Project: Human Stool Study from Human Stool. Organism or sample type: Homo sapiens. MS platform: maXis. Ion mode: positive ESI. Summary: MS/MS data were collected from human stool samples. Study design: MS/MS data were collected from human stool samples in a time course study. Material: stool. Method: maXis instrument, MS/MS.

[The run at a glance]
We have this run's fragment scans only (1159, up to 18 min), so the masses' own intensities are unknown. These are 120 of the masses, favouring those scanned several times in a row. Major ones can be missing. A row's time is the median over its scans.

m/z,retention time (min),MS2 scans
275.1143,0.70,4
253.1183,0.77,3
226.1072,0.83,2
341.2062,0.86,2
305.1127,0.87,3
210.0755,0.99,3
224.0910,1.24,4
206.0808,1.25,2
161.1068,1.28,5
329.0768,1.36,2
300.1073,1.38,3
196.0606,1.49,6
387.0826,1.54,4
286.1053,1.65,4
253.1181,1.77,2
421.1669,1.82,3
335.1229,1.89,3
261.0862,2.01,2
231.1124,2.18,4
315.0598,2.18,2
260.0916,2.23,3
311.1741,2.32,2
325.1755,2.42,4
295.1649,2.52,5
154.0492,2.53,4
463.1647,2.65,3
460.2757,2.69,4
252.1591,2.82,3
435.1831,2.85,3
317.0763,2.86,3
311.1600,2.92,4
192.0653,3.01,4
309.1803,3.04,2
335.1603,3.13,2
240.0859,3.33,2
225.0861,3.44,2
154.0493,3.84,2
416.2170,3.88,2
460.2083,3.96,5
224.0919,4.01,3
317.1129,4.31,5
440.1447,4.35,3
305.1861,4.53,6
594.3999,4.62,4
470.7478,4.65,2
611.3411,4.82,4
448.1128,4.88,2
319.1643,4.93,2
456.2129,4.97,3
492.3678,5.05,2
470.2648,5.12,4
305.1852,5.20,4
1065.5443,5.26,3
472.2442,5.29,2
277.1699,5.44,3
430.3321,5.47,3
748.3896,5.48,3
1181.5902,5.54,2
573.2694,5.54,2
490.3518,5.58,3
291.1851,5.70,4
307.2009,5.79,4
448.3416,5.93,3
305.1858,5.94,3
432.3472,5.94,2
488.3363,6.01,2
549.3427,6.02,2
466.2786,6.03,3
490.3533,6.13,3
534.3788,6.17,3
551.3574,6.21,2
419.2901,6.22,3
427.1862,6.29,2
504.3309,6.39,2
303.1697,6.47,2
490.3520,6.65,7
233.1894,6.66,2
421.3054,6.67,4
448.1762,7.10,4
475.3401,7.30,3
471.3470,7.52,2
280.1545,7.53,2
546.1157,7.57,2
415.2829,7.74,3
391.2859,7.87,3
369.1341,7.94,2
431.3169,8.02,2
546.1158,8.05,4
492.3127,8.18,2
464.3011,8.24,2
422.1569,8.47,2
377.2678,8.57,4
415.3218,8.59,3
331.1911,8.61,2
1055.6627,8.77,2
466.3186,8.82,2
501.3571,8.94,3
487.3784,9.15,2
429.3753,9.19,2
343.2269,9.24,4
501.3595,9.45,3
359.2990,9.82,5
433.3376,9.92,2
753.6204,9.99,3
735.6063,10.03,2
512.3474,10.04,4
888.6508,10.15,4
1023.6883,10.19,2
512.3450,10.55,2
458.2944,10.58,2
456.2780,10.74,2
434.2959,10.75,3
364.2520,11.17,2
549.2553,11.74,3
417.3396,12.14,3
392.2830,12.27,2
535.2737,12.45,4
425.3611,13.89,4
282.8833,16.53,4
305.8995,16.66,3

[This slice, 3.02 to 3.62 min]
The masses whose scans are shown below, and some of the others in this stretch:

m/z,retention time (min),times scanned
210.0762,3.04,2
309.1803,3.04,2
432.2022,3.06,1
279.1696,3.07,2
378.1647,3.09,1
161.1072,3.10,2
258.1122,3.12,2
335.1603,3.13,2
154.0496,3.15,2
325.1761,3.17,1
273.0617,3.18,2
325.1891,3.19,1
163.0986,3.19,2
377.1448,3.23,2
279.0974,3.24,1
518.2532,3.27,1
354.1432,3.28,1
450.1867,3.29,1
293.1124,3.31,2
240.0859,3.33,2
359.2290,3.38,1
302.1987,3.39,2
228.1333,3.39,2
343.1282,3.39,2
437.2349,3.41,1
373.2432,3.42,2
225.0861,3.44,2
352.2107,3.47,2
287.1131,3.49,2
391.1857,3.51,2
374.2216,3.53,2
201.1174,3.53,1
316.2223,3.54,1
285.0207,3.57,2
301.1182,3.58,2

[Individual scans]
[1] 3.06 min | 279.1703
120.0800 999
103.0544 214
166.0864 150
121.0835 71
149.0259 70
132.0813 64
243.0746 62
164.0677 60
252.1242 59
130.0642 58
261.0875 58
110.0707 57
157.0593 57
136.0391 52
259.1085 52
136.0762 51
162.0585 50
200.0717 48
C15H23N2O3+; most likely C15H22N2O3 as [M+H]+. No structure assigned. Likely class: Carboxylic acids and derivatives.
Fragment ions:
166.0864 C9H12NO2+
136.0762 C8H10NO+
136.0391 C7H6NO2+
132.0813 C9H10N+
130.0642 C9H8N+
120.0800 C8H10N+
103.0544 C8H7+

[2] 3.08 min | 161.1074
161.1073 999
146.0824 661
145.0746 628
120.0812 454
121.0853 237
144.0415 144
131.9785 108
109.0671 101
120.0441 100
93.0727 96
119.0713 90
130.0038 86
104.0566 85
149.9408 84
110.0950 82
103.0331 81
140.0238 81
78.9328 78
Ion formula C10H13N2+; adduct and structure open. A better scan would help confirm this.

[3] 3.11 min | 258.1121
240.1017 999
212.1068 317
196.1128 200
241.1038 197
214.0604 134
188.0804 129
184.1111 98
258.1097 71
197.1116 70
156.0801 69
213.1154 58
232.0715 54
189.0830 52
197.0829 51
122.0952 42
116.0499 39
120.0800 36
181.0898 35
C15H16NO3+; most likely C15H15NO3 as [M+H]+. No structure assigned.
Fragment ions:
258.1097 precursor
240.1017 C15H14NO2+ loss of H2O
212.1068 C14H14NO+ loss of CH2O2
196.1128 C14H14N+ loss of CH2O3
184.1111 C13H14N+ loss of C2H2O3
156.0801 C11H10N+
122.0952 C8H12N+

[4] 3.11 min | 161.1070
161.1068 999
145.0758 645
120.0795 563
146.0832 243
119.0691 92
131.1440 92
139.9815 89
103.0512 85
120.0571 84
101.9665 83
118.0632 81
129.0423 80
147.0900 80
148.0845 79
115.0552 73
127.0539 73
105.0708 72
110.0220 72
Ion formula C10H13N2+; adduct and structure open.
Fragment ions:
161.1068 precursor
146.0832 C9H10N2+•
145.0758 C9H9N2+ loss of CH4
120.0795 C8H10N+ loss of C2H3N
115.0552 C9H7+ loss of CH6N2
105.0708 C8H9+ loss of C2H4N2

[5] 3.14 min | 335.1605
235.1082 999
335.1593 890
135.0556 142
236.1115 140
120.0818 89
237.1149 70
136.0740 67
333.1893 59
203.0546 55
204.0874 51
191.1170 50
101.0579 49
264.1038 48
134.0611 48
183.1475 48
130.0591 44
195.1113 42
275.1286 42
Ion formula probably C17H23N2O5+.
Fragment ions:
335.1593 precursor
275.1286 C16H19O4+ loss of CH4N2O
235.1082 C12H15N2O3+
204.0874 C8H14NO5+
195.1113 C10H15N2O2+
191.1170 C11H15N2O+
135.0556 C7H7N2O+
134.0611 C8H8NO+
120.0818 C8H10N+

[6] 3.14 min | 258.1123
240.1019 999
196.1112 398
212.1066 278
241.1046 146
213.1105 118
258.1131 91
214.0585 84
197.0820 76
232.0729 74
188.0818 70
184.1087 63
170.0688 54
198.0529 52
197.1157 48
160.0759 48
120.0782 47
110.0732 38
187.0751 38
C15H16NO3+; most likely C15H15NO3 as [M+H]+. No structure assigned.
Fragment ions:
258.1131 precursor
240.1019 C15H14NO2+ loss of H2O
212.1066 C14H14NO+ loss of CH2O2
196.1112 C14H14N+ loss of CH2O3
160.0759 C10H10NO+ loss of C5H6O2

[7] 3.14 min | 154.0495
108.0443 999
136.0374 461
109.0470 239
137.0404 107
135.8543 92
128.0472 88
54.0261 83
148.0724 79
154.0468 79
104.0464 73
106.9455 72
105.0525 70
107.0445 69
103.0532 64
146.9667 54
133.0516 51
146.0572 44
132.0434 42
C7H8NO3+; most likely C7H7NO3 as [M+H]+. No structure assigned. A better scan would help confirm this.
Fragment ions:
108.0443 C6H6NO+ loss of CH2O2

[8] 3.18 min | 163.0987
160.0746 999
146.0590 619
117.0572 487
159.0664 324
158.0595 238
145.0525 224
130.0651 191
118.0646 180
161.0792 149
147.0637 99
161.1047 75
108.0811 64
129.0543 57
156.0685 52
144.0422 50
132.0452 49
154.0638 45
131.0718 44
Losses from the precursor: C2H6O to 117.0572. Low-mass fragments fit 118.0646 C8H8N+, 108.0811 C7H10N+. Formula candidates: C8H11N4+ 0.09.

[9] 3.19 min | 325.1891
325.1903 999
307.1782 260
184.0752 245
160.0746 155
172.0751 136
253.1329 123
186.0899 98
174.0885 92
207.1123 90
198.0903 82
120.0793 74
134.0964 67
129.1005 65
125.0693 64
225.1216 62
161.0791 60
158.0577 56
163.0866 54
Tentative: Quinidine (C20H24N2O2, [M+H]+), C=CC1CN2CCC1CC2C(O)c1ccnc2ccc(OC)cc12, or a close isomer. (Alkaloids and derivatives > Cinchona alkaloids).
Fragment ions:
325.1903 precursor
307.1782 C20H23N2O+ loss of H2O
253.1329 C16H17N2O+ loss of C4H8O
198.0903 C13H12NO+
186.0899 C12H12NO+
184.0752 C12H10NO+
172.0751 C11H10NO+
160.0746 C10H10NO+
134.0964 C9H12N+

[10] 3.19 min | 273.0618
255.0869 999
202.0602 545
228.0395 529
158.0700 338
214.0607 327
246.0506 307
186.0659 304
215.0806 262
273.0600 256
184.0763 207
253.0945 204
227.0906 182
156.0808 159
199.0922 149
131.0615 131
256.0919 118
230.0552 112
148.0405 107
Ion formula probably C12H9N4O4+.

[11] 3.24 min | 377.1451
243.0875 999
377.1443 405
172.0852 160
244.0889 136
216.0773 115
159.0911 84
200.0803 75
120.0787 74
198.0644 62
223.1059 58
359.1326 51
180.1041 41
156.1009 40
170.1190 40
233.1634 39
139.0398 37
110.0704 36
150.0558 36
Likely Riboflavin, Cc1cc2nc3c(=O)[nH]c(=O)nc-3n(CC(O)C(O)C(O)CO)c2cc1C (C17H20N4O6, [M+H]+). Likely class: Pteridines and derivatives.
Fragment ions:
377.1443 precursor
359.1326 C17H19N4O5+ loss of H2O
223.1059 C11H15N2O3+
216.0773 C11H10N3O2+
200.0803 C11H10N3O+
159.0911 C10H11N2+
156.1009 C8H14NO2+
Structure candidates for C17H20N4O6 [M+H]+, most likely first:
Riboflavin, Cc1cc2nc3c(=O)[nH]c(=O)nc-3n(CC(O)C(O)C(O)CO)c2cc1C: 0.89
none of these: 0.11

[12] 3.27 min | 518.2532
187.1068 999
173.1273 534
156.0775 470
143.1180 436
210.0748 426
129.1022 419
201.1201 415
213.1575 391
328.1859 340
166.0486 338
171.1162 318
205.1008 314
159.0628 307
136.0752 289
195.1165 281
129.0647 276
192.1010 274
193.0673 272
No annotation.

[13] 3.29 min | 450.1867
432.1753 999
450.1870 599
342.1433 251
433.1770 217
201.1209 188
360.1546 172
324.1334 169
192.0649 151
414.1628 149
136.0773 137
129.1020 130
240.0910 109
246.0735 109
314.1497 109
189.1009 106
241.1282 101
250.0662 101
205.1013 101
Ion formula probably C21H28N3O8+.
Fragment ions:
450.1870 precursor
432.1753 C21H26N3O7+ loss of H2O
414.1628 C21H24N3O6+ loss of 2 H2O
360.1546 C18H22N3O5+ loss of C3H6O3
342.1433 C18H20N3O4+
324.1334 C18H18N3O3+
314.1497 C17H20N3O3+
250.0662 C7H12N3O7+
241.1282 C9H21O7+
205.1013 C16H13+
192.0649 C10H10NO3+
189.1009 C11H13N2O+
129.1020 C6H13N2O+

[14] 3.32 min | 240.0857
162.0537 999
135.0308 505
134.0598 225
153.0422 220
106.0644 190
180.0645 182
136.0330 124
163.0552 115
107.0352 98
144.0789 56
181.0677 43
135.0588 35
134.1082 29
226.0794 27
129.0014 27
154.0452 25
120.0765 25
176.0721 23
C11H14NO5+; most likely C11H13NO5 as [M+H]+. No structure assigned. Likely class: Carboxylic acids and derivatives.
Fragment ions:
180.0645 C9H10NO3+ loss of C2H4O2
162.0537 C9H8NO2+ loss of C2H6O3
153.0422 C7H7NO3+•
135.0308 C7H5NO2+•
134.0598 C8H8NO+
106.0644 C7H8N+

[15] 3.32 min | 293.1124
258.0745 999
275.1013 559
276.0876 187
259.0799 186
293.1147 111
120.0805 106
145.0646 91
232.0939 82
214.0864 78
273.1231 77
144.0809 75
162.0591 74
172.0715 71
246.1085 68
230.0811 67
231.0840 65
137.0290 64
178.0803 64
Ion formula probably C14H17N2O5+.
Fragment ions:
293.1147 precursor
276.0876 C14H14NO5+ loss of NH3
275.1013 C14H15N2O4+ loss of H2O
258.0745 C14H12NO4+ loss of H2O + NH3
230.0811 C13H12NO3+ loss of CH5NO2
214.0864 C13H12NO2+ loss of CH5NO3
145.0646 C10H9O+
144.0809 C10H10N+
120.0805 C8H10N+

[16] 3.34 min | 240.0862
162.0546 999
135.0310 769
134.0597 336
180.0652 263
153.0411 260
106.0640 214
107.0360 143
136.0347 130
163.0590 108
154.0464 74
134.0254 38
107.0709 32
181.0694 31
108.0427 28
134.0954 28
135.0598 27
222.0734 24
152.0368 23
C11H14NO5+; most likely C11H13NO5 as [M+H]+. No structure assigned. Likely class: Carboxylic acids and derivatives.
Fragment ions:
180.0652 C9H10NO3+ loss of C2H4O2
162.0546 C9H8NO2+ loss of C2H6O3
153.0411 C7H7NO3+•
135.0310 C7H5NO2+•
134.0597 C8H8NO+
107.0360 C6H5NO+•
106.0640 C7H8N+

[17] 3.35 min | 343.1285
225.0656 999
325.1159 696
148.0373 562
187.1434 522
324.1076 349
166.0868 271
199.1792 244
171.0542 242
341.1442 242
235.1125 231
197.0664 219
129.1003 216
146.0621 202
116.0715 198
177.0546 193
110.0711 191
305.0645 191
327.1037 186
Losses from the precursor: H2O to 325.1159. Low-mass fragments fit 116.0715 C5H10NO2+.

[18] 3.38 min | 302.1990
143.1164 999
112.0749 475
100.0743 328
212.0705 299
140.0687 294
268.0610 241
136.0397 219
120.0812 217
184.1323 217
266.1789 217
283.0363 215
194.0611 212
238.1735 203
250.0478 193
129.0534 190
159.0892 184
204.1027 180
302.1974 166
Losses from the precursor: 2 H2O to 266.1789.

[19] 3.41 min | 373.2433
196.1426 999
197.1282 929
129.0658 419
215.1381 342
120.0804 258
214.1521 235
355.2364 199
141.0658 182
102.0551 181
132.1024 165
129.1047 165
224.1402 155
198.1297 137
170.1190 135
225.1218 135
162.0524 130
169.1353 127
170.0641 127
C17H33N4O5+; most likely C17H32N4O5 as [M+H]+. No structure assigned.
Fragment ions:
225.1218 C11H17N2O3+
224.1402 C11H18N3O2+
215.1381 C10H19N2O3+
197.1282 C10H17N2O2+
141.0658 C6H9N2O2+
132.1024 C6H14NO2+
129.0658 C5H9N2O2+
120.0804 C8H10N+
102.0551 C4H8NO2+

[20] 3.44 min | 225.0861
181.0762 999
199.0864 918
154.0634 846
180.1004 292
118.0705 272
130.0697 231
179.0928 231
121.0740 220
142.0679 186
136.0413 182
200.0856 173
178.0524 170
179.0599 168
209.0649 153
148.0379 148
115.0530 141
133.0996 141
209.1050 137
Unknown.

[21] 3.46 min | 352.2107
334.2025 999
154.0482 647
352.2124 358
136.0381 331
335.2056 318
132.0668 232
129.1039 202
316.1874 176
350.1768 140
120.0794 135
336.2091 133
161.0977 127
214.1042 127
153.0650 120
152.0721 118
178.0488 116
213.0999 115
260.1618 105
Losses from the precursor: 2 H2O to 316.1874.

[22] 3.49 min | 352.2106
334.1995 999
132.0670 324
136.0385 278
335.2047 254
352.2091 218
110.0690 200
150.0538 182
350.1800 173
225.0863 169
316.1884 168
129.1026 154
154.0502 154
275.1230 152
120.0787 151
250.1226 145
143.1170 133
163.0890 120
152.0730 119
Ion formula probably C19H30NO5+.
Fragment ions:
352.2091 precursor
334.1995 C19H28NO4+ loss of H2O
316.1884 C19H26NO3+ loss of 2 H2O
250.1226 C17H16NO+
154.0502 C7H8NO3+
150.0538 C8H8NO2+
136.0385 C7H6NO2+

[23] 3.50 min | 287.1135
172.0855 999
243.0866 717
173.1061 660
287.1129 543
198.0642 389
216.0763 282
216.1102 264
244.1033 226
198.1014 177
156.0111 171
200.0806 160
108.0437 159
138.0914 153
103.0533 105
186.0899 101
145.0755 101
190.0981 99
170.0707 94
Likely 10-(2-hydroxyethyl)-7,8-dimethylbenzo[g]pteridine-2,4-dione, Cc1cc2nc3c(=O)[nH]c(=O)nc-3n(CCO)c2cc1C (C14H14N4O3, [M+H]+). Likely class: Pteridines and derivatives.
Fragment ions:
287.1129 precursor
243.0866 C12H11N4O2+ loss of C2H4O
216.0763 C11H10N3O2+ loss of C3H5NO
200.0806 C11H10N3O+ loss of C3H5NO2
198.1014 C12H12N3+ loss of C2H3NO3
190.0981 C10H12N3O+ loss of C4H3NO2
173.1061 C11H13N2+
172.0855 C10H10N3+
170.0707 C10H8N3+
145.0755 C9H9N2+
138.0914 C8H12NO+
108.0437 C6H6NO+
103.0533 C8H7+
Structure candidates for C14H14N4O3 [M+H]+, most likely first:
10-(2-hydroxyethyl)-7,8-dimethylbenzo[g]pteridine-2,4-dione, Cc1cc2nc3c(=O)[nH]c(=O)nc-3n(CCO)c2cc1C: 0.75
none of these: 0.25

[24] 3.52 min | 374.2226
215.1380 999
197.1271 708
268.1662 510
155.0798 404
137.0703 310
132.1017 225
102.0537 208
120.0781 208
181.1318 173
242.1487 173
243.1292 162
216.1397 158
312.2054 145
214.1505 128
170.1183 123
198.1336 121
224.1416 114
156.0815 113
Low-mass fragments fit 170.1183 C9H16NO2+, 102.0537 C4H8NO2+.

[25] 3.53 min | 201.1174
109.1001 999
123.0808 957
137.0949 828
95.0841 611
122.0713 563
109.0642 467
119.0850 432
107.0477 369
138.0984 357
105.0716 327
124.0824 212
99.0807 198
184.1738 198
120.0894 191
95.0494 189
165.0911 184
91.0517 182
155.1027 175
Unknown.

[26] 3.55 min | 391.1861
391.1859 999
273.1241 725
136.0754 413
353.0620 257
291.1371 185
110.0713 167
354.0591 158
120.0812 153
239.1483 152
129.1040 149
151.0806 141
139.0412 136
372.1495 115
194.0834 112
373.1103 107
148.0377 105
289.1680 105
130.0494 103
Low-mass fragments fit 130.0494 C5H8NO3+, 120.0812 C8H10N+. Possible markers: 120.0812 (phenylalanine immonium).

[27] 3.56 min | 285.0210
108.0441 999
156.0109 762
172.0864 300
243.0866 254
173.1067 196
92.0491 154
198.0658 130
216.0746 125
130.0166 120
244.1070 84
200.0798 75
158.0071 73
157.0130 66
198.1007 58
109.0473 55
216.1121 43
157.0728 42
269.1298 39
[M+H]+ of C10H9ClN4O2S; best candidate, uncertain: Sulfaclozine, Nc1ccc(S(=O)(=O)Nc2cncc(Cl)n2)cc1. Likely class: Benzene and substituted derivatives.
Fragment ions:
172.0864 C10H10N3+
156.0109 C6H6NO2S+
130.0166 C4H5ClN3+
108.0441 C6H6NO+
92.0491 C6H6N+
Structure candidates for C10H9ClN4O2S [M+H]+, most likely first:
Sulfaclozine, Nc1ccc(S(=O)(=O)Nc2cncc(Cl)n2)cc1: 0.56
Sulfachloropyridazine, Nc1ccc(S(=O)(=O)Nc2ccc(Cl)nn2)cc1: 0.23
sulfachlorpyrazine, Nc1ccc(S(=O)(=O)Nc2cnc(Cl)cn2)cc1: 0.03
none of these: 0.18

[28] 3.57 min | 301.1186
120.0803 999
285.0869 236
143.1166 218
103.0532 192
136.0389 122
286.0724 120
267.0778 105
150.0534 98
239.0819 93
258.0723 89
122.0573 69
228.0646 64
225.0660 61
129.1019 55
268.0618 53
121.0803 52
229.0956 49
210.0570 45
C16H17N2O4+; most likely C16H16N2O4 as [M+H]+. No structure assigned. Likely class: Carboxylic acids and derivatives.
Fragment ions:
285.0869 C15H13N2O4+ loss of CH4
267.0778 C15H11N2O3+
239.0819 C14H11N2O2+ loss of C2H6O2
229.0956 C13H13N2O2+ loss of C3H4O2
228.0646 C13H10NO3+ loss of C3H7NO
225.0660 C13H9N2O2+ loss of C3H8O2
136.0389 C7H6NO2+
120.0803 C8H10N+
103.0532 C8H7+
Structure candidates for C16H16N2O4 [M+H]+, most likely first:
NC(Cc1ccccc1)C(=O)Nc1ccc(O)c(C(=O)O)c1 (in silico): 0.11
none of these: 0.89

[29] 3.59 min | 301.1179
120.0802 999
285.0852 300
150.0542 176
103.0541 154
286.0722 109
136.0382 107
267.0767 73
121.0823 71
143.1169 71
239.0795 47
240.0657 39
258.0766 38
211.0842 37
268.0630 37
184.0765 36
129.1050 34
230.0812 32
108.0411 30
C16H17N2O4+; most likely C16H16N2O4 as [M+H]+. No structure assigned. Likely class: Carboxylic acids and derivatives.
Fragment ions:
285.0852 C15H13N2O4+ loss of CH4
267.0767 C15H11N2O3+
239.0795 C14H11N2O2+ loss of C2H6O2
150.0542 C8H8NO2+
136.0382 C7H6NO2+
120.0802 C8H10N+
103.0541 C8H7+
Structure candidates for C16H16N2O4 [M+H]+, most likely first:
NC(Cc1ccccc1)C(=O)Nc1ccc(O)c(C(=O)O)c1 (in silico): 0.11
none of these: 0.89

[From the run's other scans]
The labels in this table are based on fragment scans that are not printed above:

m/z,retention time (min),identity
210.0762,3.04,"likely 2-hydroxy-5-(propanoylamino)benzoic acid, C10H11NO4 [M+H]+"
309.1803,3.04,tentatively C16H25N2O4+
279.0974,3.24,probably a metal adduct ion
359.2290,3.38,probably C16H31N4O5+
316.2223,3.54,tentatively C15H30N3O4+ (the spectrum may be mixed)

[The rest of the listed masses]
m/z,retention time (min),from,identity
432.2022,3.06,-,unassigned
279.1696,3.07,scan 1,probably C15H22N2O3 [M+H]+
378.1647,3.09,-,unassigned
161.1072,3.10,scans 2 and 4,probably C10H13N2+
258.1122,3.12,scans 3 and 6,probably C15H15NO3 [M+H]+
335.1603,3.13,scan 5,tentatively C17H23N2O5+
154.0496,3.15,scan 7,probably C7H7NO3 [M+H]+
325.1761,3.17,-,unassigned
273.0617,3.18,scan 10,tentatively C12H9N4O4+
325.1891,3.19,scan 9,"tentatively Quinidine or an isomer, C20H24N2O2 [M+H]+"
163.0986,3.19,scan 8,unassigned
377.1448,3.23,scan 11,"likely Riboflavin, C17H20N4O6 [M+H]+"
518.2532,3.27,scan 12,unassigned
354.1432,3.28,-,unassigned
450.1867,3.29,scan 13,tentatively C21H28N3O8+
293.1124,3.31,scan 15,tentatively C14H17N2O5+
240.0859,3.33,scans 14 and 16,probably C11H13NO5 [M+H]+
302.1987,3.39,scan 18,unassigned
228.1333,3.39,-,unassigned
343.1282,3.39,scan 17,unassigned
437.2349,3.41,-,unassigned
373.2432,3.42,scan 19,probably C17H32N4O5 [M+H]+
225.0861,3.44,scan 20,unassigned
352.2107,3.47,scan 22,tentatively C19H30NO5+
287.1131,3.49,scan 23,"likely 10-(2-hydroxyethyl)-7,8-dimethylbenzo[g]pteridine-2,4-dione, C14H14N4O3 [M+H]+"
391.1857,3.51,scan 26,unassigned
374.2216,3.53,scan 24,unassigned
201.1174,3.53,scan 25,unassigned
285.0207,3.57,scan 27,"tentatively Sulfaclozine, C10H9ClN4O2S [M+H]+, often an added standard"
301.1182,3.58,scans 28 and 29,probably C16H16N2O4 [M+H]+